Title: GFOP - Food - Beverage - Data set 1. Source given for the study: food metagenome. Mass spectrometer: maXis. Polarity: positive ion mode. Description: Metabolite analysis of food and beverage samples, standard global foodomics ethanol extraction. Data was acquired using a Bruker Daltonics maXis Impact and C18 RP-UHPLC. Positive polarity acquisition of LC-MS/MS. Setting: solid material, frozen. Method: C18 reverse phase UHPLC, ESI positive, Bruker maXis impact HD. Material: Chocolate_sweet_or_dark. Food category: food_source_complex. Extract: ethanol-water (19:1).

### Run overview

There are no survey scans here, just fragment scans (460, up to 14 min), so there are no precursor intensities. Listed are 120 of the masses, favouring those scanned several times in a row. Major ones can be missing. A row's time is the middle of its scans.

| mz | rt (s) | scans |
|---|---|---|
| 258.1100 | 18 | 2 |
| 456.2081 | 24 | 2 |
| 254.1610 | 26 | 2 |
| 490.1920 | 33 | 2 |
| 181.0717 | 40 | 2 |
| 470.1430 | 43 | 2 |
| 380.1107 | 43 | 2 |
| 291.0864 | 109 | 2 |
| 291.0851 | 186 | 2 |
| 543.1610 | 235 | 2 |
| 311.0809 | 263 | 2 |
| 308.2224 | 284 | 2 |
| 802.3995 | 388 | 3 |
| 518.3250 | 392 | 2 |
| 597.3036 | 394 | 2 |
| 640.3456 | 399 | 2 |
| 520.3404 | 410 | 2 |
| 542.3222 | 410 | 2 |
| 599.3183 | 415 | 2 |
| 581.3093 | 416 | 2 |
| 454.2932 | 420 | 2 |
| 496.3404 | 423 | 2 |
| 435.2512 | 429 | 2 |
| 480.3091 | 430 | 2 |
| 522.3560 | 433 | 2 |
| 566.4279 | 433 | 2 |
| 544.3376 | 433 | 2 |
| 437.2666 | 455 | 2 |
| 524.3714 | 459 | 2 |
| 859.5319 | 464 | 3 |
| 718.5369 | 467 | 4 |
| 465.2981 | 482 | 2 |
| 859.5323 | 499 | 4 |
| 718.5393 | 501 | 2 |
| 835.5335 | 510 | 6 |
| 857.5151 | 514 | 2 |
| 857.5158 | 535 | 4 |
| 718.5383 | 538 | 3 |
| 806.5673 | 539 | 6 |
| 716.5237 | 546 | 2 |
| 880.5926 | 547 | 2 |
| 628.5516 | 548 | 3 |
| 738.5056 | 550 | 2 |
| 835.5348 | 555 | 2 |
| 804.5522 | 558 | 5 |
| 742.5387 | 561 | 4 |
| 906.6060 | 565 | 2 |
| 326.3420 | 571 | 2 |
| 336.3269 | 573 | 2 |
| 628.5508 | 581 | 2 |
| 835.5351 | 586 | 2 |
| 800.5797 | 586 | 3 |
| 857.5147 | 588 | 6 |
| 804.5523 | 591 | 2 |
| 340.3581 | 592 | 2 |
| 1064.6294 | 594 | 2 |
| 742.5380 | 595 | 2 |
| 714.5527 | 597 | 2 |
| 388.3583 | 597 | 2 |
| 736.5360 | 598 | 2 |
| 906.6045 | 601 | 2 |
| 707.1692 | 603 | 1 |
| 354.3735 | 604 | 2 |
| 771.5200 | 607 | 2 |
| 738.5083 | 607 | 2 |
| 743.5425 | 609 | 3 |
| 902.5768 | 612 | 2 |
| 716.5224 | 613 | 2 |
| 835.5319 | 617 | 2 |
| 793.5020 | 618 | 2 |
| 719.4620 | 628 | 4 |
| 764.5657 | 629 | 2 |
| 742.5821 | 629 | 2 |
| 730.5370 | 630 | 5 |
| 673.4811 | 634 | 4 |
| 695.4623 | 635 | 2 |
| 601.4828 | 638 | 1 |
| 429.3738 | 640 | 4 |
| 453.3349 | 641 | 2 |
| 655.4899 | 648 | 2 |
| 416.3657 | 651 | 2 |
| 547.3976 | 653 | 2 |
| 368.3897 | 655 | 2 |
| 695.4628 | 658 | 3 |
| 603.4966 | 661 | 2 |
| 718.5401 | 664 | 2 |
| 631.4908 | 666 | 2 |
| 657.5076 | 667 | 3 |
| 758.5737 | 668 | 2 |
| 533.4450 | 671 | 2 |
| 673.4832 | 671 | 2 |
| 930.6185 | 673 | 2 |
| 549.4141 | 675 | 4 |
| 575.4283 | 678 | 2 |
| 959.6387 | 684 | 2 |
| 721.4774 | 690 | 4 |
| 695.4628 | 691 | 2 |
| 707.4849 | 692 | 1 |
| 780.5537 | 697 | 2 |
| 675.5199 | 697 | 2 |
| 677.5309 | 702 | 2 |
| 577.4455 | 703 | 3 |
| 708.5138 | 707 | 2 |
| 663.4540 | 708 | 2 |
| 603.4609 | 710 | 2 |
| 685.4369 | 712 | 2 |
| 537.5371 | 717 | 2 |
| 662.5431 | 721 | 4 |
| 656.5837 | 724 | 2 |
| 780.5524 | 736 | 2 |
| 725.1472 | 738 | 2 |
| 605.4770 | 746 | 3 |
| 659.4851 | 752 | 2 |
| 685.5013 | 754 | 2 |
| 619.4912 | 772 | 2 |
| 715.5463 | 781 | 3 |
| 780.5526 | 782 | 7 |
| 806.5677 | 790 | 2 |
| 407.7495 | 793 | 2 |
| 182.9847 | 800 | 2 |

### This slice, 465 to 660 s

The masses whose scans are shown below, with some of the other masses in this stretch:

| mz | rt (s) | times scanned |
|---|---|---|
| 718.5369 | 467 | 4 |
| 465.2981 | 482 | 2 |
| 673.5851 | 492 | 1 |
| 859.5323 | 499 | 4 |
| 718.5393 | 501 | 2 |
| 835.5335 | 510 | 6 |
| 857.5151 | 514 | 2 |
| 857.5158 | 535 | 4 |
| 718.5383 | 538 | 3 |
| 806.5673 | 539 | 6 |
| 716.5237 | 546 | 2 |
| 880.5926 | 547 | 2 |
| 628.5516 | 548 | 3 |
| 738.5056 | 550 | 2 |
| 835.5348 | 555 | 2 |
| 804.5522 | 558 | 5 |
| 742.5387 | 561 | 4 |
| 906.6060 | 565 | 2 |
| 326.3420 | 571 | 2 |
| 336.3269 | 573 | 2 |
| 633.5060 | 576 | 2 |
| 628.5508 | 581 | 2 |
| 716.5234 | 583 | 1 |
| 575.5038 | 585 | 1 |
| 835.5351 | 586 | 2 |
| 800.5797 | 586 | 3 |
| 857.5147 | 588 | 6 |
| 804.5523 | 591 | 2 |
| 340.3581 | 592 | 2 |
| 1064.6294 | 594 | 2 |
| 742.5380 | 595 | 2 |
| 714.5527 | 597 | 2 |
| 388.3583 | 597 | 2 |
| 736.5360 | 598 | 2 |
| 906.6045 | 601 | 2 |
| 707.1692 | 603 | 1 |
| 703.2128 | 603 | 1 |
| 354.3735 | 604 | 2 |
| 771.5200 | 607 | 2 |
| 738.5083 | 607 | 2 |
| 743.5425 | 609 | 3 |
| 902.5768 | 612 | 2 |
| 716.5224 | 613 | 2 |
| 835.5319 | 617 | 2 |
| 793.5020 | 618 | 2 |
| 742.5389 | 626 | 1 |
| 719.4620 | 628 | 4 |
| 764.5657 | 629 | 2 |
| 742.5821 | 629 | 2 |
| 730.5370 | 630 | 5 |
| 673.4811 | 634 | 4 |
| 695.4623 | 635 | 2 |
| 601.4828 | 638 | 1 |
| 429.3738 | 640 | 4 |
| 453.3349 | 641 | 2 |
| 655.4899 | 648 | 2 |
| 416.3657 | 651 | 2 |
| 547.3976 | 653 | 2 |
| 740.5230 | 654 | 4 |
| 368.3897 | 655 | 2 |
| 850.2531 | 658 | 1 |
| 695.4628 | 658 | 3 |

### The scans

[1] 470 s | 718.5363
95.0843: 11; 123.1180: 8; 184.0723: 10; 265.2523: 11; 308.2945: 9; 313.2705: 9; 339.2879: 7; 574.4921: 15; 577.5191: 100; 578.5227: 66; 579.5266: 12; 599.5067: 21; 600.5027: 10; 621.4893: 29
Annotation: Composition C39H77NO8P+; not identified further. Likely class: Glycerophospholipids.
Peak assignments:
95.0843 C7H11+
184.0723 C5H15NO4P+
265.2523 C18H33O+
308.2945 C20H38NO+
339.2879 C21H39O3+
574.4921 C33H69NO4P+ (C6H8O4 lost)
577.5191 C37H69O4+ (C2H8NO4P lost)
578.5227 C33H73NO4P+ (C6H4O4 lost)
621.4893 C37H68NO4P+•

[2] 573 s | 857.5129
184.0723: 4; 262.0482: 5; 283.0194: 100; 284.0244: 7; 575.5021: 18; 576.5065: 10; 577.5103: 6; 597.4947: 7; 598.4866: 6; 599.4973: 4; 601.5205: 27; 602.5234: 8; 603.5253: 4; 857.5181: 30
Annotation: C43H79NaO13P+; most likely C43H79O13P as [M+Na]+. No structure assigned. Likely class: Glycerophospholipids.
Peak assignments:
597.4947 C34H71NaO4P+
857.5181 C43H79NaO13P+ precursor

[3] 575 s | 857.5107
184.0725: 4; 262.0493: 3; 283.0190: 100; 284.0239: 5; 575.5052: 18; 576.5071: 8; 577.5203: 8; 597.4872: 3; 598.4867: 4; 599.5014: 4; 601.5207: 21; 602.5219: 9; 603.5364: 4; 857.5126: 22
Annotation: C43H79NaO13P+; most likely C43H79O13P as [M+Na]+. No structure assigned. Likely class: Glycerophospholipids.

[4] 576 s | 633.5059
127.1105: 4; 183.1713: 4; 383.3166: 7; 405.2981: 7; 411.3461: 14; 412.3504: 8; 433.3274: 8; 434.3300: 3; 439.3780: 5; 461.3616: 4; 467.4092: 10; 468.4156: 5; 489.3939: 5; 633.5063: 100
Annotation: C37H70NaO6+; most likely C37H70O6 as [M+Na]+. No structure assigned. Likely class: Glycerolipids.
Peak assignments:
127.1105 C8H15O+
405.2981 C23H42NaO4+
411.3461 C25H47O4+
433.3274 C25H46NaO4+
439.3780 C27H51O4+ (C10H19NaO2 lost)
467.4092 C29H55O4+ (C8H15NaO2 lost)
633.5063 C37H70NaO6+ precursor

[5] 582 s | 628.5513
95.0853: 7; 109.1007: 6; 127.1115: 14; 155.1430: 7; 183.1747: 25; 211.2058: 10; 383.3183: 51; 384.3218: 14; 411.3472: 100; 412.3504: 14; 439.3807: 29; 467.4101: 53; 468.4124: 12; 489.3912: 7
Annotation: C37H74NO6+; most likely C37H70O6 as [M+NH4]+. No structure assigned. Likely class: Glycerolipids.
Peak assignments:
95.0853 C7H11+
109.1007 C8H13+
127.1115 C8H15O+
155.1430 C10H19O+
183.1747 C12H23O+
211.2058 C14H27O+
411.3472 C25H47O4+
467.4101 C29H55O4+ (C8H19NO2 lost)

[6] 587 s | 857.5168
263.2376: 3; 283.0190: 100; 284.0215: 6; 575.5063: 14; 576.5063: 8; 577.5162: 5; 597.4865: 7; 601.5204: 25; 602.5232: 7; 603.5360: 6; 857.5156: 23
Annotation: C43H79NaO13P+; most likely C43H79O13P as [M+Na]+. No structure assigned. Likely class: Glycerophospholipids.

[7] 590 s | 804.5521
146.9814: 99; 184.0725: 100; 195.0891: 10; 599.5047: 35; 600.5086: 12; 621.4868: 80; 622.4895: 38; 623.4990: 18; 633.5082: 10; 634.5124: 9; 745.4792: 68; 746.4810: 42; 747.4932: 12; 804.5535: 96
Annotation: Composition C44H80NNaO8P+; not identified further. Likely class: Glycerophospholipids.
Peak assignments:
146.9814 C2H5NaO4P+
195.0891 C10H13NO3+•
621.4868 C41H65O4+
745.4792 C41H71NaO8P+ (C3H9N lost)
746.4810 C41H72NaO8P+•
747.4932 C41H73NaO8P+ (C3H7N lost)
804.5535 C44H80NNaO8P+ precursor

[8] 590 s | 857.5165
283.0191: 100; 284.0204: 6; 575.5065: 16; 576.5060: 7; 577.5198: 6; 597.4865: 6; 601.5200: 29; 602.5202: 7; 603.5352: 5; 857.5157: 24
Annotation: C43H79NaO13P+; most likely C43H79O13P as [M+Na]+. No structure assigned. Likely class: Glycerophospholipids.
Peak assignments:
577.5198 C37H69O4+
601.5200 C39H69O4+
603.5352 C39H71O4+
857.5157 C43H79NaO13P+ precursor

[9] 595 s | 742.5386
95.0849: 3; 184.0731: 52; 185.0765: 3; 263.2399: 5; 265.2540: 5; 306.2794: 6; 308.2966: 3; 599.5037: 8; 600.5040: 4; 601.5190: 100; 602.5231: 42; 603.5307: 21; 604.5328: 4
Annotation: Composition C41H77NO8P+; not identified further. Likely class: Glycerophospholipids.
Peak assignments:
184.0731 C5H15NO4P+
306.2794 C20H36NO+
599.5037 C39H67O4+
601.5190 C39H69O4+ (C2H8NO4P lost)
603.5307 C39H71O4+ (C2H6NO4P lost)

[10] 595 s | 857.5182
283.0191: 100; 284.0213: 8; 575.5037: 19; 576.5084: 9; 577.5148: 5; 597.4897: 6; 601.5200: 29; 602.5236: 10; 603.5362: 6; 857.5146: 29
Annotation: C43H79NaO13P+; most likely C43H79O13P as [M+Na]+. No structure assigned. Likely class: Glycerophospholipids.
Peak assignments:
575.5037 C37H67O4+
601.5200 C39H69O4+
857.5146 C43H79NaO13P+ precursor

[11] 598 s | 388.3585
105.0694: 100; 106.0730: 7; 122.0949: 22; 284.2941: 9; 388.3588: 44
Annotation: Composition C26H46NO+; not identified further. Likely class: Fatty Acyls.
Peak assignments:
105.0694 C8H9+
284.2941 C18H38NO+ (C8H8 lost)
388.3588 C26H46NO+ precursor

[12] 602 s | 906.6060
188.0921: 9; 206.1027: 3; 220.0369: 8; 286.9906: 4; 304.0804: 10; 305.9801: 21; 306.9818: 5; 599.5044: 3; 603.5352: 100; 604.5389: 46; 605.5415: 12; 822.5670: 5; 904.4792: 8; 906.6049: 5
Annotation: C47H89NO13P+; most likely C47H88NO13P as [M+H]+. No structure assigned. Likely class: Glycerophospholipids.
Peak assignments:
188.0921 C8H14NO4+
220.0369 C7H11NO5P+
304.0804 C15H14NO6+
603.5352 C39H71O4+
906.6049 C47H89NO13P+ precursor
Possible structures for C47H88NO13P [M+H]+ (probability):
CCCCCC=CCC=CCCCCCCCC(=O)OC(COC(=O)CCCCCCCCCCCCCCCCC)COP(=O)(O)OCCNCC1(O)OCC(O)C(O)C1O 0.46
none of these 0.54

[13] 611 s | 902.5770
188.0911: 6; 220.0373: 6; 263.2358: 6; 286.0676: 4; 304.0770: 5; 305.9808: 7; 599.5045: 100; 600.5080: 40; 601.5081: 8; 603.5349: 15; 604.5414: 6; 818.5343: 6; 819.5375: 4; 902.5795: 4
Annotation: C47H85NO13P+; most likely C47H84NO13P as [M+H]+. No structure assigned. Likely class: Glycerophospholipids.
Peak assignments:
188.0911 C8H14NO4+
220.0373 C7H11NO5P+
263.2358 C18H31O+
304.0770 C8H19NO9P+
599.5045 C39H67O4+
902.5795 C47H85NO13P+ precursor
Possible structures for C47H84NO13P [M+H]+ (probability):
CCCCCC=CCC=CCCCCCCCC(=O)OCC(COP(=O)(O)OCCNCC1(O)OCC(O)C(O)C1O)OC(=O)CCCCCCCC=CCC=CCCCCC (in silico) 0.22
none of these 0.78

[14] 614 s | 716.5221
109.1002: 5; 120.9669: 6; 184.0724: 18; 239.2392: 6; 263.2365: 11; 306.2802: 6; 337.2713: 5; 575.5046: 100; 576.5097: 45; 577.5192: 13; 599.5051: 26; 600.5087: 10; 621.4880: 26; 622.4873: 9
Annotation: Composition C39H75NO8P+; not identified further. Likely class: Glycerophospholipids.
Peak assignments:
109.1002 C8H13+
184.0724 C5H15NO4P+
263.2365 C18H31O+
337.2713 C21H37O3+
577.5192 C37H69O4+ (C2H6NO4P lost)
621.4880 C37H68NO4P+•

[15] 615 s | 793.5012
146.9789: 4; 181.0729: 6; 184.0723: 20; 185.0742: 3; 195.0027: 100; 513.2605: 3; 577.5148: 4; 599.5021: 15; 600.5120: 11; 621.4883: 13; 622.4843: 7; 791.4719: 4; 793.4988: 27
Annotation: Composition C42H75NaO10P+; not identified further. Likely class: Glycerophospholipids.
Peak assignments:
195.0027 C3H9NaO6P+
600.5120 C39H68O4+•
793.4988 C42H75NaO10P+ precursor

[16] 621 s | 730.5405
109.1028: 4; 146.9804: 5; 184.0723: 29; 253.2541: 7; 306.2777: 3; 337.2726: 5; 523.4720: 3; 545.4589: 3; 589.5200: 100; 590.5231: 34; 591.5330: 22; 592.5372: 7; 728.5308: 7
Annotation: Composition C40H77NO8P+; not identified further. Likely class: Glycerophospholipids.
Peak assignments:
184.0723 C5H15NO4P+
337.2726 C21H37O3+
589.5200 C38H69O4+ (C2H8NO4P lost)
591.5330 C38H71O4+ (C2H6NO4P lost)

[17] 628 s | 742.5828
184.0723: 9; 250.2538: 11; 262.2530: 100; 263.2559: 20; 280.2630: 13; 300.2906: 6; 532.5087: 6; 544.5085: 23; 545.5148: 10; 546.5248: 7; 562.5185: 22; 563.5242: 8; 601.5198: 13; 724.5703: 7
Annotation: C42H80NO9+; most likely C42H79NO9 as [M+H]+. No structure assigned. Likely class: Sphingolipids.
Peak assignments:
262.2530 C18H32N+
280.2630 C18H34NO+
532.5087 C35H66NO2+
544.5085 C36H66NO2+ (C6H14O7 lost)
546.5248 C36H68NO2+ (C6H12O7 lost)
562.5185 C36H68NO3+ (C6H12O6 lost)
601.5198 C39H69O4+
724.5703 C42H78NO8+ (H2O lost)

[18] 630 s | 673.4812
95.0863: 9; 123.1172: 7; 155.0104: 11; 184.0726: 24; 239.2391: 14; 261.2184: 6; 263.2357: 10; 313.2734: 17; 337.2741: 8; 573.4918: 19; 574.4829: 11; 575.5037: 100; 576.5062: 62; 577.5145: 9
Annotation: C37H70O8P+; most likely C37H69O8P as [M+H]+. No structure assigned. Likely class: Glycerophospholipids.
Peak assignments:
123.1172 C9H15+
155.0104 C3H8O5P+
263.2357 C18H31O+
313.2734 C19H37O3+
337.2741 C21H37O3+
575.5037 C37H67O4+ (H3PO4 lost)
576.5062 C37H68O4+•
577.5145 C37H69O4+ (HO4P lost)

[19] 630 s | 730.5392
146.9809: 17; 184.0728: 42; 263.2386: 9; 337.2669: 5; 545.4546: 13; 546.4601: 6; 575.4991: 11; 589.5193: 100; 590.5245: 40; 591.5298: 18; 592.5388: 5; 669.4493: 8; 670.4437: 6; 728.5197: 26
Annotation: Composition C40H77NO8P+; not identified further. Likely class: Glycerophospholipids.
Peak assignments:
184.0728 C5H15NO4P+
545.4546 C35H61O4+
575.4991 C37H67O4+ (C3H10NO4P lost)
589.5193 C38H69O4+ (C2H8NO4P lost)

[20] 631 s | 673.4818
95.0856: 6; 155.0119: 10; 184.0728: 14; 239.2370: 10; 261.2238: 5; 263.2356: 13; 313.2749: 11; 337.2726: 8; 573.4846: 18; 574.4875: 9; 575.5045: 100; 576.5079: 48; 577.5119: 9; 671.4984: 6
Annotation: C37H70O8P+; most likely C37H69O8P as [M+H]+. No structure assigned. Likely class: Glycerophospholipids.
Peak assignments:
95.0856 C7H11+
239.2370 C16H31O+
263.2356 C18H31O+
337.2726 C21H37O3+
573.4846 C37H65O4+
575.5045 C37H67O4+ (H3PO4 lost)

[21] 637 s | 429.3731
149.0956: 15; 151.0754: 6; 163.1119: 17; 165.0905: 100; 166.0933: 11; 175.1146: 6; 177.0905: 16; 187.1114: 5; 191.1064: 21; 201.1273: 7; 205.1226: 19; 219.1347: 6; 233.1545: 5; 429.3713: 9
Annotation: Composition C29H49O2+; not identified further. Likely class: Prenol lipids.
Peak assignments:
149.0956 C10H13O+
151.0754 C9H11O2+
163.1119 C11H15O+
165.0905 C10H13O2+
177.0905 C11H13O2+
187.1114 C13H15O+
191.1064 C12H15O2+
201.1273 C14H17O+
205.1226 C13H17O2+
429.3713 C29H49O2+ precursor
Possible structures for C29H48O2 [M+H]+ (probability):
Cc1c(C)c2c(c(C)c1O)CCC(C)(C=CCC(C)CCCC(C)CCCC(C)C)O2 0.26
none of these 0.74

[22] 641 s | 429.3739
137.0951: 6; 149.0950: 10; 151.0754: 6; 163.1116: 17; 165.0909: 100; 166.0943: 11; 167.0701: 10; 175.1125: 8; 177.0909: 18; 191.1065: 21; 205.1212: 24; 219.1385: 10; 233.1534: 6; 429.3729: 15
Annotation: Composition C29H49O2+; not identified further. Likely class: Prenol lipids.
Peak assignments:
137.0951 C9H13O+
149.0950 C10H13O+
151.0754 C9H11O2+
163.1116 C11H15O+
165.0909 C10H13O2+
177.0909 C11H13O2+
191.1065 C12H15O2+
205.1212 C13H17O2+
233.1534 C15H21O2+ (C14H28 lost)
429.3729 C29H49O2+ precursor
Possible structures (probability):
Cc1c(C)c2c(c(C)c1O)C=CC(C)(CCCC(C)CCCC(C)CCCC(C)C)O2 as [M+H]+ 0.12
Tocopherylquinone, CC1=C(C)C(=O)C(CCC(C)(O)CCCC(C)CCCC(C)CCCC(C)C)=C(C)C1=O as [M+H-H2O]+ 0.09
Cc1c(C)c2c(c(C)c1O)CCC(C)(CCCC(C)CCCC(C)CCCC(C)(C)O)O2 as [M+H-H2O]+ 0.04
13-hydroxy-alpha-tocopherol, Cc1c(C)c2c(c(C)c1O)CCC(C)(CCCC(C)CCCC(C)CCCC(C)CO)O2 as [M+H-H2O]+ 0.03
none of these 0.72

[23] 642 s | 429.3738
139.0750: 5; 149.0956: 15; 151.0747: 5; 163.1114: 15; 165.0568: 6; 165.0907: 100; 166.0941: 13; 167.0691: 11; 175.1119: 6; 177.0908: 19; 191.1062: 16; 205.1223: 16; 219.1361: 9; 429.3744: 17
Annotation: Best ion formula, uncertain: C29H49O2+.
Peak assignments:
139.0750 C8H11O2+
149.0956 C10H13O+
151.0747 C9H11O2+
163.1114 C11H15O+
165.0907 C10H13O2+
175.1119 C12H15O+
177.0908 C11H13O2+
191.1062 C12H15O2+
205.1223 C13H17O2+
219.1361 C14H19O2+
429.3744 C29H49O2+ precursor

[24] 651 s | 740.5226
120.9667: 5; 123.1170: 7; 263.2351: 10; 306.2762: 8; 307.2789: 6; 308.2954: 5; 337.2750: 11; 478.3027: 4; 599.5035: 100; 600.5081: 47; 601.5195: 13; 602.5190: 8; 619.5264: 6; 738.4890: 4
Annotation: Fragments are those of a phosphatidylethanolamine. Mass fits PE 36:4, C41H74NO8P, as [M+H]+.
Peak assignments:
123.1170 C9H15+
263.2351 C18H31O+
337.2750 C24H35N+•
599.5035 C39H67O4+ (C2H8NO4P lost)
601.5195 C39H69O4+ (C2H6NO4P lost)
619.5264 C39H71O5+ (C2H4NO3P lost)

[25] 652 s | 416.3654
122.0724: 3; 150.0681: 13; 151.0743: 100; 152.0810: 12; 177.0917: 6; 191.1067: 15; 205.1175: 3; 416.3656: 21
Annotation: Low-mass fragments fit 152.0810 C7H10N3O+. Candidate ion formulas, none certain: C24H51NO2P+, score 0.15. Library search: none.

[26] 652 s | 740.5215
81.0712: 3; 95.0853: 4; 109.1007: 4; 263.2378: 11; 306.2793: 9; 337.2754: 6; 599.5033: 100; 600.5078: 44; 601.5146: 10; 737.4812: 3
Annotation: Lipid: PE 36:4 (C41H74NO8P, [M+H]+).
Peak assignments:
109.1007 C8H13+
306.2793 C20H36NO+
599.5033 C39H67O4+ (C2H8NO4P lost)
601.5146 C39H69O4+ (C2H6NO4P lost)

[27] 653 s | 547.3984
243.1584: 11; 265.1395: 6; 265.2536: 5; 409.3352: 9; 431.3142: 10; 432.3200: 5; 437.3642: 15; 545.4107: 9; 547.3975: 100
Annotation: Composition C31H56NaO6+; not identified further. This ion alone may not settle the call.

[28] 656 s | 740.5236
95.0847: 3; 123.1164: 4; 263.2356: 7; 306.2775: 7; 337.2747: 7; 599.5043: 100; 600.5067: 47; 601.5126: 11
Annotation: [M+H]+ of PE 36:4, C41H74NO8P (rule-based lipid annotation).
Peak assignments:
263.2356 C18H31O+
306.2775 C20H36NO+
599.5043 C39H67O4+ (C2H8NO4P lost)

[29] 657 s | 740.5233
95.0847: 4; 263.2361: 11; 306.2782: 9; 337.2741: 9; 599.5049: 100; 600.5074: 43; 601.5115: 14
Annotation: phosphatidylethanolamine; PE 36:4; C41H74NO8P; [M+H]+.
Peak assignments:
263.2361 C18H31O+
306.2782 C20H36NO+
337.2741 C21H37O3+

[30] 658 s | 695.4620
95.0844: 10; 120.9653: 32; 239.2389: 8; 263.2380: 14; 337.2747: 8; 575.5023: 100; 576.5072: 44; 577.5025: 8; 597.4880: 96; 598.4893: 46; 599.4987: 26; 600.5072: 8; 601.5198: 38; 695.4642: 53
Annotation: Composition C37H69NaO8P+; not identified further. This scan alone may not settle the call.

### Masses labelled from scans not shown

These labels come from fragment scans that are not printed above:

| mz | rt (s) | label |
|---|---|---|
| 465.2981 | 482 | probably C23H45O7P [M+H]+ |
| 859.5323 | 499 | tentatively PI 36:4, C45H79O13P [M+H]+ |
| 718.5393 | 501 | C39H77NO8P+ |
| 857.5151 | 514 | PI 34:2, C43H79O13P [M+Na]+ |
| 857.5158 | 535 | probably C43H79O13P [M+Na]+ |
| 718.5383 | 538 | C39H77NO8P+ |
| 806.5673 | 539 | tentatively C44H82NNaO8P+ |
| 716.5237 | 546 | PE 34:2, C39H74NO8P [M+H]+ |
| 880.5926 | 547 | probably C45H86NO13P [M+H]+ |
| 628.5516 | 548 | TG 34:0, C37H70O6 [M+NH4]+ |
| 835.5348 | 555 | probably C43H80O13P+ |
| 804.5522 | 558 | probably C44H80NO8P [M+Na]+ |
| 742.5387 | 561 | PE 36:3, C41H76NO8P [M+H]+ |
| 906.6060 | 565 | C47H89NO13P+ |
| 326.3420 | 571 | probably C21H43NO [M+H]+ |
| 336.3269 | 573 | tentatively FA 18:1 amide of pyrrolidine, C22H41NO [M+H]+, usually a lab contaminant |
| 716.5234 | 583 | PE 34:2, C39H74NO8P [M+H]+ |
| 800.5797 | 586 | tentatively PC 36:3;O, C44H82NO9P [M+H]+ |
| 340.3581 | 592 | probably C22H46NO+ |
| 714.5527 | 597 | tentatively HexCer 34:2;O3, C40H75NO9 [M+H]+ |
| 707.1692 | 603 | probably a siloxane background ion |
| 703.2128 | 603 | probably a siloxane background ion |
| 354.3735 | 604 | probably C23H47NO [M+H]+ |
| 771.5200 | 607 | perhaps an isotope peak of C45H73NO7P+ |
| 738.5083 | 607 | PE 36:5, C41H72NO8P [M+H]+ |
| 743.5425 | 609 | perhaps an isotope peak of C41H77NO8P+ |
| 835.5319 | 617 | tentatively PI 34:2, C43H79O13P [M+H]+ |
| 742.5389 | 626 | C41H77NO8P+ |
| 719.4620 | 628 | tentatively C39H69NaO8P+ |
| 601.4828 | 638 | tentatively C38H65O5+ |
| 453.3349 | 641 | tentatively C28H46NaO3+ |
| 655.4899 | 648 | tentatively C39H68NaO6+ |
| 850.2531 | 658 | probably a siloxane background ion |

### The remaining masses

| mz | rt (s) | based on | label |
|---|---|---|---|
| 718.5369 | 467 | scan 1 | C39H77NO8P+ |
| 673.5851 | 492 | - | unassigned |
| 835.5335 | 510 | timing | probably [M+H]+ of the molecule that gives 857.5151 (PI 34:2) |
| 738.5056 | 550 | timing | probably [M+Na]+ of the molecule that gives 716.5237 (PE 34:2) |
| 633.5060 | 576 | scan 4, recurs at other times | probably C37H70O6 [M+Na]+ (perhaps background, or a peak's tail) |
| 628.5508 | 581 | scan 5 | probably C37H70O6 [M+NH4]+ |
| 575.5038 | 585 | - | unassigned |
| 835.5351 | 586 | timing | probably [M+H]+ of the molecule that gives 857.5147 (C43H79O13P) |
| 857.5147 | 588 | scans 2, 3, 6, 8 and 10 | probably C43H79O13P [M+Na]+ |
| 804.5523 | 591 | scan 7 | C44H80NNaO8P+ |
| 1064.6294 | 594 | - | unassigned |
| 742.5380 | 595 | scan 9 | C41H77NO8P+ |
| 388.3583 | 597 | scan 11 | C26H46NO+ |
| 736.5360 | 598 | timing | probably [M+Na]+ of the molecule that gives 714.5527 (tentatively HexCer 34:2;O3) |
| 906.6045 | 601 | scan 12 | probably C47H88NO13P [M+H]+ |
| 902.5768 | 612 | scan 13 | probably C47H84NO13P [M+H]+ |
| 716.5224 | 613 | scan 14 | C39H75NO8P+ |
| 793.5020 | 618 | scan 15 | C42H75NaO10P+ |
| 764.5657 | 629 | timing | probably [M+Na]+ of the molecule that gives 742.5821 (C42H79NO9) |
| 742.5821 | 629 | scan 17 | probably C42H79NO9 [M+H]+ |
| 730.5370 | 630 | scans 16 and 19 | C40H77NO8P+ |
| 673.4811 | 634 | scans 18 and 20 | probably C37H69O8P [M+H]+ |
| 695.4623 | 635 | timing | probably [M+Na]+ of the molecule that gives 673.4811 (C37H69O8P) |
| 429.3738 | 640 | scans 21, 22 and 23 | C29H49O2+ |
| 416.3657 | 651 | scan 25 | unassigned |
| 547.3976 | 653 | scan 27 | probably C31H56NaO6+ |
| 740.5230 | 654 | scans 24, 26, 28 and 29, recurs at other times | PE 36:4, C41H74NO8P [M+H]+ (perhaps background, or a peak's tail) |
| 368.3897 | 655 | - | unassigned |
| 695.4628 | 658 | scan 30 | probably C37H69NaO8P+ |

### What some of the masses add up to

- At 514 s, 2 masses probably come from one molecule, PI 34:2 (C43H79O13P): 857.5151 [M+Na]+ and 835.5335 [M+H]+.
- At 546 s, 2 masses probably come from one molecule, PE 34:2 (C39H74NO8P): 716.5237 [M+H]+ and 738.5056 [M+Na]+.
- At 588 s, 2 masses probably come from one molecule, C43H79O13P: 857.5147 [M+Na]+ and 835.5351 [M+H]+.
- At 597 s, 2 masses probably come from one molecule, tentatively HexCer 34:2;O3 (C40H75NO9): 714.5527 [M+H]+ and 736.5360 [M+Na]+.
- At 629 s, 2 masses probably come from one molecule, C42H79NO9: 742.5821 [M+H]+ and 764.5657 [M+Na]+.
- At 634 s, 2 masses probably come from one molecule, C37H69O8P: 673.4811 [M+H]+ and 695.4623 [M+Na]+.